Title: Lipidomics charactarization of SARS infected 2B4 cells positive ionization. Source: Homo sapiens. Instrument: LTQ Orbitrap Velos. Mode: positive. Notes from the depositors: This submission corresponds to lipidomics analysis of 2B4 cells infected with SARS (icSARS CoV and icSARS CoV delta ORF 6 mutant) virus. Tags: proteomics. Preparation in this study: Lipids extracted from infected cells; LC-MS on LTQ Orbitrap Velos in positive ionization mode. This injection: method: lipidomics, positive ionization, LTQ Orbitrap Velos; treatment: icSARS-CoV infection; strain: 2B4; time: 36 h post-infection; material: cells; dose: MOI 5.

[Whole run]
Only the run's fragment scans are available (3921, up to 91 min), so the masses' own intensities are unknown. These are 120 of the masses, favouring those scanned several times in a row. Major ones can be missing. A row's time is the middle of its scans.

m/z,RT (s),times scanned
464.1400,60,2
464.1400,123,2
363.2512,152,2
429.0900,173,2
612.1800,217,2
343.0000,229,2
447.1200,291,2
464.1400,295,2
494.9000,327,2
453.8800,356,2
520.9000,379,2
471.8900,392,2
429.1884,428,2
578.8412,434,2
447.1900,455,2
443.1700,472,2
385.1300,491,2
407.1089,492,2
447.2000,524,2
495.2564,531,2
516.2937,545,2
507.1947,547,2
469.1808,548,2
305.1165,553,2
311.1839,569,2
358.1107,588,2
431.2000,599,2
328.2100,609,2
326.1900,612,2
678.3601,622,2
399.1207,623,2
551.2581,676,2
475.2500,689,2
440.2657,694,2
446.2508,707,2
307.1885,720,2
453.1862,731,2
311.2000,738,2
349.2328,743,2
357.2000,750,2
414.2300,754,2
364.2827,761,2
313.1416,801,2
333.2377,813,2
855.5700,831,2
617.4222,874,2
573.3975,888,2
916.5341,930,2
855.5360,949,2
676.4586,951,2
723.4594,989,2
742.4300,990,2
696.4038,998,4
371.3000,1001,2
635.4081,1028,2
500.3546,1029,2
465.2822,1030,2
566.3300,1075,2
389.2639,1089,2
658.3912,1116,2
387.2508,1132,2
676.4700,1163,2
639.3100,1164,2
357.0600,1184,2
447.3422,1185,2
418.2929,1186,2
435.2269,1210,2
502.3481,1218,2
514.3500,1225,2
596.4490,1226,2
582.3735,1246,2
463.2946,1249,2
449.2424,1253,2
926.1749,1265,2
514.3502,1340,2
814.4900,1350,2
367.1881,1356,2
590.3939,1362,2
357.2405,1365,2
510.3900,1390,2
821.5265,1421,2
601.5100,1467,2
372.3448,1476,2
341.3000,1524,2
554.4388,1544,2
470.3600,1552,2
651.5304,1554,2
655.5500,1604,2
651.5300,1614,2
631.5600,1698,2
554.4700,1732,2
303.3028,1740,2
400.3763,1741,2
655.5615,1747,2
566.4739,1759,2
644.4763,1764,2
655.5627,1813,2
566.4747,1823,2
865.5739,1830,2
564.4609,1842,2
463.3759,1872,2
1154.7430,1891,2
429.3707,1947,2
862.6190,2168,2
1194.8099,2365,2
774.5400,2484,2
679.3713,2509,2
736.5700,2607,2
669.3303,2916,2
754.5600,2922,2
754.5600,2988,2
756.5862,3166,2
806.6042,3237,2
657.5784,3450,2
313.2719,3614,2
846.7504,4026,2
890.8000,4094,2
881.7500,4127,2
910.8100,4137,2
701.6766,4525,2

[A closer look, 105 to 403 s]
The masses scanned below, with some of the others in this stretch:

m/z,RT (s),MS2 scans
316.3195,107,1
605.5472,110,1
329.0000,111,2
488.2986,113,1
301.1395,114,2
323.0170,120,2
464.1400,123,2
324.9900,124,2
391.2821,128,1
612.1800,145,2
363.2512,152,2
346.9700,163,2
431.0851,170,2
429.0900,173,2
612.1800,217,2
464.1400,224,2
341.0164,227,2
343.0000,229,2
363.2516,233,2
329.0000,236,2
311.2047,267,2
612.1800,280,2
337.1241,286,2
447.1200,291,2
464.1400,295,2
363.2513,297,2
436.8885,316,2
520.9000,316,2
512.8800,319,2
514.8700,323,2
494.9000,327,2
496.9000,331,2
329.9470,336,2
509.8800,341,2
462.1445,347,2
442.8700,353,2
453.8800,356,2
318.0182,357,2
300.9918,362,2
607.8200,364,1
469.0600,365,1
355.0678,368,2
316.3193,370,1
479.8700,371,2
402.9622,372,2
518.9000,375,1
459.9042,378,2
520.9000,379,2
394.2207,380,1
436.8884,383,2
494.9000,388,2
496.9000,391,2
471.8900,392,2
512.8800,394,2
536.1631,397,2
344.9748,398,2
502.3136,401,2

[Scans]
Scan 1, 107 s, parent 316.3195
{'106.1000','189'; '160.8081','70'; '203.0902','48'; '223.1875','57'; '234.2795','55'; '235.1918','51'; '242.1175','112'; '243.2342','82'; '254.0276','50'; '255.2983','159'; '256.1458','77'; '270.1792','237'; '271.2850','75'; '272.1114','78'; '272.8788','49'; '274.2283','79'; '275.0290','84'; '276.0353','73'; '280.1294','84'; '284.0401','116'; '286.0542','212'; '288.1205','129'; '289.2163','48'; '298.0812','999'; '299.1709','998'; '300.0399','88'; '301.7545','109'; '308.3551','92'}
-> Best ion formula, uncertain: C19H42NO2+. Some main peaks are unassigned, so the spectrum may be mixed.

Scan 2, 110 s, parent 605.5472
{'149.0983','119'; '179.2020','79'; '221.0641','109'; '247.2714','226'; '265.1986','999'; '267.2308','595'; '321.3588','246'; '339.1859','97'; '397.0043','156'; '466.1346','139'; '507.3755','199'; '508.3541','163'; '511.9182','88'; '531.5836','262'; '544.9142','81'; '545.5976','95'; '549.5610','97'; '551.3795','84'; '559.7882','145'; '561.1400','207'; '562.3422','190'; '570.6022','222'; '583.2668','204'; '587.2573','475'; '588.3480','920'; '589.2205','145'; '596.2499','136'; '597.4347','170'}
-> The ion is C39H73O4+. This scan alone may not settle the call.

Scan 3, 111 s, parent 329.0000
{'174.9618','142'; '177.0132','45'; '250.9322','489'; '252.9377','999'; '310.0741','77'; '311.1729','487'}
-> Likely inorganic or metal-containing ion. This scan alone may not settle the call. Confidence 0.78.

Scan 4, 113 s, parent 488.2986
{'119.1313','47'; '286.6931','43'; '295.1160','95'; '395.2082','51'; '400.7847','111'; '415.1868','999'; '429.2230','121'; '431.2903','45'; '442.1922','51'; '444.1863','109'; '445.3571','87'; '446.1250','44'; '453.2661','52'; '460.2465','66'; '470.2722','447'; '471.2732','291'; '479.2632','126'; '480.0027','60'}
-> Best ion formula, uncertain: C28H42NO6+. This scan alone may not settle the call. Some main peaks are unassigned, so the spectrum may be mixed.

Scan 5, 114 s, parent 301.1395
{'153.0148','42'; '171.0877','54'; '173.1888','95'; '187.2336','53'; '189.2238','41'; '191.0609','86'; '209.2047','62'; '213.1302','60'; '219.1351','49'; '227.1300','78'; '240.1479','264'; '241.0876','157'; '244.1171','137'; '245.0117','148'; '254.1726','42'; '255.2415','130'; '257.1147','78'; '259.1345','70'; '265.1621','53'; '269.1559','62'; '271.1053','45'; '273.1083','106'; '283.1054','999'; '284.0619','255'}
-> Neutral losses: C2H4 to 273.1083.

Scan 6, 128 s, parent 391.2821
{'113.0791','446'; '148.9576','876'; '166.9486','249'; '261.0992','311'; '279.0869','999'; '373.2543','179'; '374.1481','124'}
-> Best ion formula, uncertain: C24H39O4+. This scan alone may not settle the call. Some main peaks are unassigned, so the spectrum may be mixed.

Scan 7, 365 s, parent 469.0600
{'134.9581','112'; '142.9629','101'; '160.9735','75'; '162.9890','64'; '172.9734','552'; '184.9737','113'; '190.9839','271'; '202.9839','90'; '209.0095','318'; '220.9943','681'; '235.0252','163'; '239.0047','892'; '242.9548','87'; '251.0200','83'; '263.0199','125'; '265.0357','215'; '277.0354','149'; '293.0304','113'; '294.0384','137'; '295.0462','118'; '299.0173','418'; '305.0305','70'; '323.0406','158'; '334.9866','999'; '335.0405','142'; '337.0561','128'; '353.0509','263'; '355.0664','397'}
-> Likely metal adduct ion. Confidence 0.51.

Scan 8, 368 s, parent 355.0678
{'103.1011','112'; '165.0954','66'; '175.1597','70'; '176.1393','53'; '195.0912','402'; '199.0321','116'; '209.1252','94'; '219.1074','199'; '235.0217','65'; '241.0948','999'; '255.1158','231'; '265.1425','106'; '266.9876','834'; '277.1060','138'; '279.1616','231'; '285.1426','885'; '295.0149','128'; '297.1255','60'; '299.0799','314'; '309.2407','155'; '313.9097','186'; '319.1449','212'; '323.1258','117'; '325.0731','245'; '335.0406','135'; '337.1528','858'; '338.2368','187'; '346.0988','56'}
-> Likely siloxane background ion. This scan alone may not settle the call. Confidence 0.93.

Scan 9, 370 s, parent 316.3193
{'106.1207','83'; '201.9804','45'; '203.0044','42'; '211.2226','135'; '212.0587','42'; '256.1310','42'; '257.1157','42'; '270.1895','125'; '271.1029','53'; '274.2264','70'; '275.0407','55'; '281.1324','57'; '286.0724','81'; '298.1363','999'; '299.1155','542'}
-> Best ion formula, uncertain: C19H42NO2+. Some main peaks are unassigned, so the spectrum may be mixed.

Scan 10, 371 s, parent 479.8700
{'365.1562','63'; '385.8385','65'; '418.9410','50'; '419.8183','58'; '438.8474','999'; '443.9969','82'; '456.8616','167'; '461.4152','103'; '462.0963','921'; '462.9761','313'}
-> Likely inorganic or metal-containing ion. This scan alone may not settle the call. Confidence 0.78.

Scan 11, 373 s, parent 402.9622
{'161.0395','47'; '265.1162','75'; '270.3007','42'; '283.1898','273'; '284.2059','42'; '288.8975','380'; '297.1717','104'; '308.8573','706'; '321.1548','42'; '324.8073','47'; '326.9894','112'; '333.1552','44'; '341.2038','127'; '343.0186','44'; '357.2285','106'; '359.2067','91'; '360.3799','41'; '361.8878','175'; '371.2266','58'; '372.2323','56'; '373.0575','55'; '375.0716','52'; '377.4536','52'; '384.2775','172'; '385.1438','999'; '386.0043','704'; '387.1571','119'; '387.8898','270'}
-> Likely inorganic or metal-containing ion. This scan alone may not settle the call. Confidence 0.78.

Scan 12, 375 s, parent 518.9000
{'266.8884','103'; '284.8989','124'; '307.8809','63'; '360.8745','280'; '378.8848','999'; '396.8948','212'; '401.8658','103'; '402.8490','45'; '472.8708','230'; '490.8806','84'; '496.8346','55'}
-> Likely inorganic or metal-containing ion. Confidence 0.80.

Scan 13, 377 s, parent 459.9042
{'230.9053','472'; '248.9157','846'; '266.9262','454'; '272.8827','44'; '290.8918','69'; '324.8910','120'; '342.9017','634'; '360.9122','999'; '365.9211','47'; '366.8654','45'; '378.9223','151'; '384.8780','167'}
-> Likely inorganic or metal-containing ion. Confidence 0.80.

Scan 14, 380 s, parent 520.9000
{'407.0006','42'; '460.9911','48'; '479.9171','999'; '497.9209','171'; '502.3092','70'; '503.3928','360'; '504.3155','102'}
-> Likely inorganic or metal-containing ion. This scan alone may not settle the call. Confidence 0.78.

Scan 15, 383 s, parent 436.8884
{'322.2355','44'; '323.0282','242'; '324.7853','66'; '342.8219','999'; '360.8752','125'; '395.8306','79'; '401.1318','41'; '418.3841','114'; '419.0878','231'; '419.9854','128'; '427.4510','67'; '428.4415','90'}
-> Likely inorganic or metal-containing ion. This scan alone may not settle the call. Confidence 0.78.

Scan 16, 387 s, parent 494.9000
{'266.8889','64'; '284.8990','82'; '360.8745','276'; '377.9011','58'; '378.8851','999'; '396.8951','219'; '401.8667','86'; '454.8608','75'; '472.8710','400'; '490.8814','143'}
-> Likely inorganic or metal-containing ion. Confidence 0.80.

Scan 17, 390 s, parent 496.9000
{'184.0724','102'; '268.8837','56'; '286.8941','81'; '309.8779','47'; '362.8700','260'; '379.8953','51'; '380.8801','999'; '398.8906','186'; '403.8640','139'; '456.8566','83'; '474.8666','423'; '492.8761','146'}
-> Likely inorganic or metal-containing ion. Confidence 0.80.

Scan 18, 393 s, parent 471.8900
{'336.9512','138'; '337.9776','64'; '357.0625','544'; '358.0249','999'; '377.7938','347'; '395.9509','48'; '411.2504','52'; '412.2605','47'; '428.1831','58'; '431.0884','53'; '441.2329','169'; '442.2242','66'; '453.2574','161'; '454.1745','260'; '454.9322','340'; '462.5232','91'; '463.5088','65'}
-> Likely inorganic or metal-containing ion. This scan alone may not settle the call. Confidence 0.78.

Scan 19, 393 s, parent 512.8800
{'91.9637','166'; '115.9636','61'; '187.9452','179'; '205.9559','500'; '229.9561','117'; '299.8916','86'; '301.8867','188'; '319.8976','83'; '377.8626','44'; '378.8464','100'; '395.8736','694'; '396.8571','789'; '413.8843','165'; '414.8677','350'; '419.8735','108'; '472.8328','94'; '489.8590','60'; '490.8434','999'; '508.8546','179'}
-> Likely inorganic or metal-containing ion. Confidence 0.80.

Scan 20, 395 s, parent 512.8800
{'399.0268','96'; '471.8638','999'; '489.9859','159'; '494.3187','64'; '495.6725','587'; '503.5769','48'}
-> Likely inorganic or metal-containing ion. This scan alone may not settle the call. Confidence 0.78.

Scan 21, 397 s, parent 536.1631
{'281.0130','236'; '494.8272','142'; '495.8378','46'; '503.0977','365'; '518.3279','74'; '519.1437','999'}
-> Likely siloxane background ion. This scan alone may not settle the call. Confidence 0.93.

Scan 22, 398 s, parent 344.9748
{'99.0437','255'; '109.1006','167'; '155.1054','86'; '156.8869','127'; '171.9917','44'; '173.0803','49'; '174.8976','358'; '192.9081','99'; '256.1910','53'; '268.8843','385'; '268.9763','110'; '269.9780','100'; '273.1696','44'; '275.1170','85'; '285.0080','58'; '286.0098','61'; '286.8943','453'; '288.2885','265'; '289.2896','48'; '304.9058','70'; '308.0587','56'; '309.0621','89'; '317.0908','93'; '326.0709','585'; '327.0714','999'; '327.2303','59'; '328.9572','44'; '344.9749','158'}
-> Low-mass fragments fit 109.1006 C8H13+, 99.0437 C5H7O2+.

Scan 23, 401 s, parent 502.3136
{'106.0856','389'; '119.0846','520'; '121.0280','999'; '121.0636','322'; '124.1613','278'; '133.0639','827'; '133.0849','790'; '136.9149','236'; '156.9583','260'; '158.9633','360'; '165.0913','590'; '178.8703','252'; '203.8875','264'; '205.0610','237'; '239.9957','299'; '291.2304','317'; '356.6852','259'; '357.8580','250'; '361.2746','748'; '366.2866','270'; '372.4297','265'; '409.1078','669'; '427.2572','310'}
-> Best ion formula, uncertain: C29H44NO6+. Confidence 0.58.
Peaks: m/z 106.0856 C4H12NO2+ | m/z 119.0846 C9H11+ | m/z 121.0280 C7H5O2+ | m/z 121.0636 C8H9O+ | m/z 133.0639 C9H9O+ | m/z 291.2304 C19H31O2+ | m/z 361.2746 C26H35N+•

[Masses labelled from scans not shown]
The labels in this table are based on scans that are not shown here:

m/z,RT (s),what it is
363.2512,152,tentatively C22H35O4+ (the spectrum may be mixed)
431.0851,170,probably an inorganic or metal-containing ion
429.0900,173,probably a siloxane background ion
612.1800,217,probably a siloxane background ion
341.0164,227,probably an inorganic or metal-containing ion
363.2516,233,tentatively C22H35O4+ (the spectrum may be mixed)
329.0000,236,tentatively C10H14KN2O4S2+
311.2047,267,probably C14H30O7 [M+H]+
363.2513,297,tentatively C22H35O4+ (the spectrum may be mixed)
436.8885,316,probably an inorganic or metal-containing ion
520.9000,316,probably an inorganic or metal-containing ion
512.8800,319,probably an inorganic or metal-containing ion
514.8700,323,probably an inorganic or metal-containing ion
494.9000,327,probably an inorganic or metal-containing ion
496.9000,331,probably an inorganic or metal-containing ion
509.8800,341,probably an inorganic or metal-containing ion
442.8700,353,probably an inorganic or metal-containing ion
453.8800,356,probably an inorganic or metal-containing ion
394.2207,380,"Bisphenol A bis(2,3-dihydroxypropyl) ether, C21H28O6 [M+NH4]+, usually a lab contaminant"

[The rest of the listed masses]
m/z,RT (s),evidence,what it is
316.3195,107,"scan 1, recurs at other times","tentatively C19H42NO2+ (the spectrum may be mixed) (perhaps background, or a peak's tail)"
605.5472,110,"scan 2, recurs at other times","probably C39H73O4+ (perhaps background, or a peak's tail)"
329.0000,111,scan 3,probably an inorganic or metal-containing ion
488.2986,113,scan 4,tentatively C28H42NO6+ (the spectrum may be mixed)
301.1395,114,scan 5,unknown
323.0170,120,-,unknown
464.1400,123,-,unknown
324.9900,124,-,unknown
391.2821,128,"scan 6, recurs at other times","tentatively C24H39O4+ (the spectrum may be mixed) (perhaps background, or a peak's tail)"
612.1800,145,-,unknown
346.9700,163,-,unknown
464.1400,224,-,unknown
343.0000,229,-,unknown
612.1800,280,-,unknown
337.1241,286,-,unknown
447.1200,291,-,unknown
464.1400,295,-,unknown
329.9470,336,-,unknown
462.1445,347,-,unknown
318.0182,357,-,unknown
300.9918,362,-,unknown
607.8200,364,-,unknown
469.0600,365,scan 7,probably a metal adduct ion
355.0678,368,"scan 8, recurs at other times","probably a siloxane background ion (perhaps background, or a peak's tail)"
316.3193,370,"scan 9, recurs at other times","tentatively C19H42NO2+ (the spectrum may be mixed) (perhaps background, or a peak's tail)"
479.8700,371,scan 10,probably an inorganic or metal-containing ion
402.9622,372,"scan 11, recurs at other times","probably an inorganic or metal-containing ion (perhaps background, or a peak's tail)"
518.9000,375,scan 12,probably an inorganic or metal-containing ion
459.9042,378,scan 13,probably an inorganic or metal-containing ion
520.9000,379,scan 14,probably an inorganic or metal-containing ion
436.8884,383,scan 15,probably an inorganic or metal-containing ion
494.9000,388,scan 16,probably an inorganic or metal-containing ion
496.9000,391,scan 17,probably an inorganic or metal-containing ion
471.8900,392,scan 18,probably an inorganic or metal-containing ion
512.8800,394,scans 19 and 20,probably an inorganic or metal-containing ion
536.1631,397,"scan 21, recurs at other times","probably a siloxane background ion (perhaps background, or a peak's tail)"
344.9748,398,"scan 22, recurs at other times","unknown (perhaps background, or a peak's tail)"
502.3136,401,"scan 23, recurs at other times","tentatively C29H44NO6+ (perhaps background, or a peak's tail)"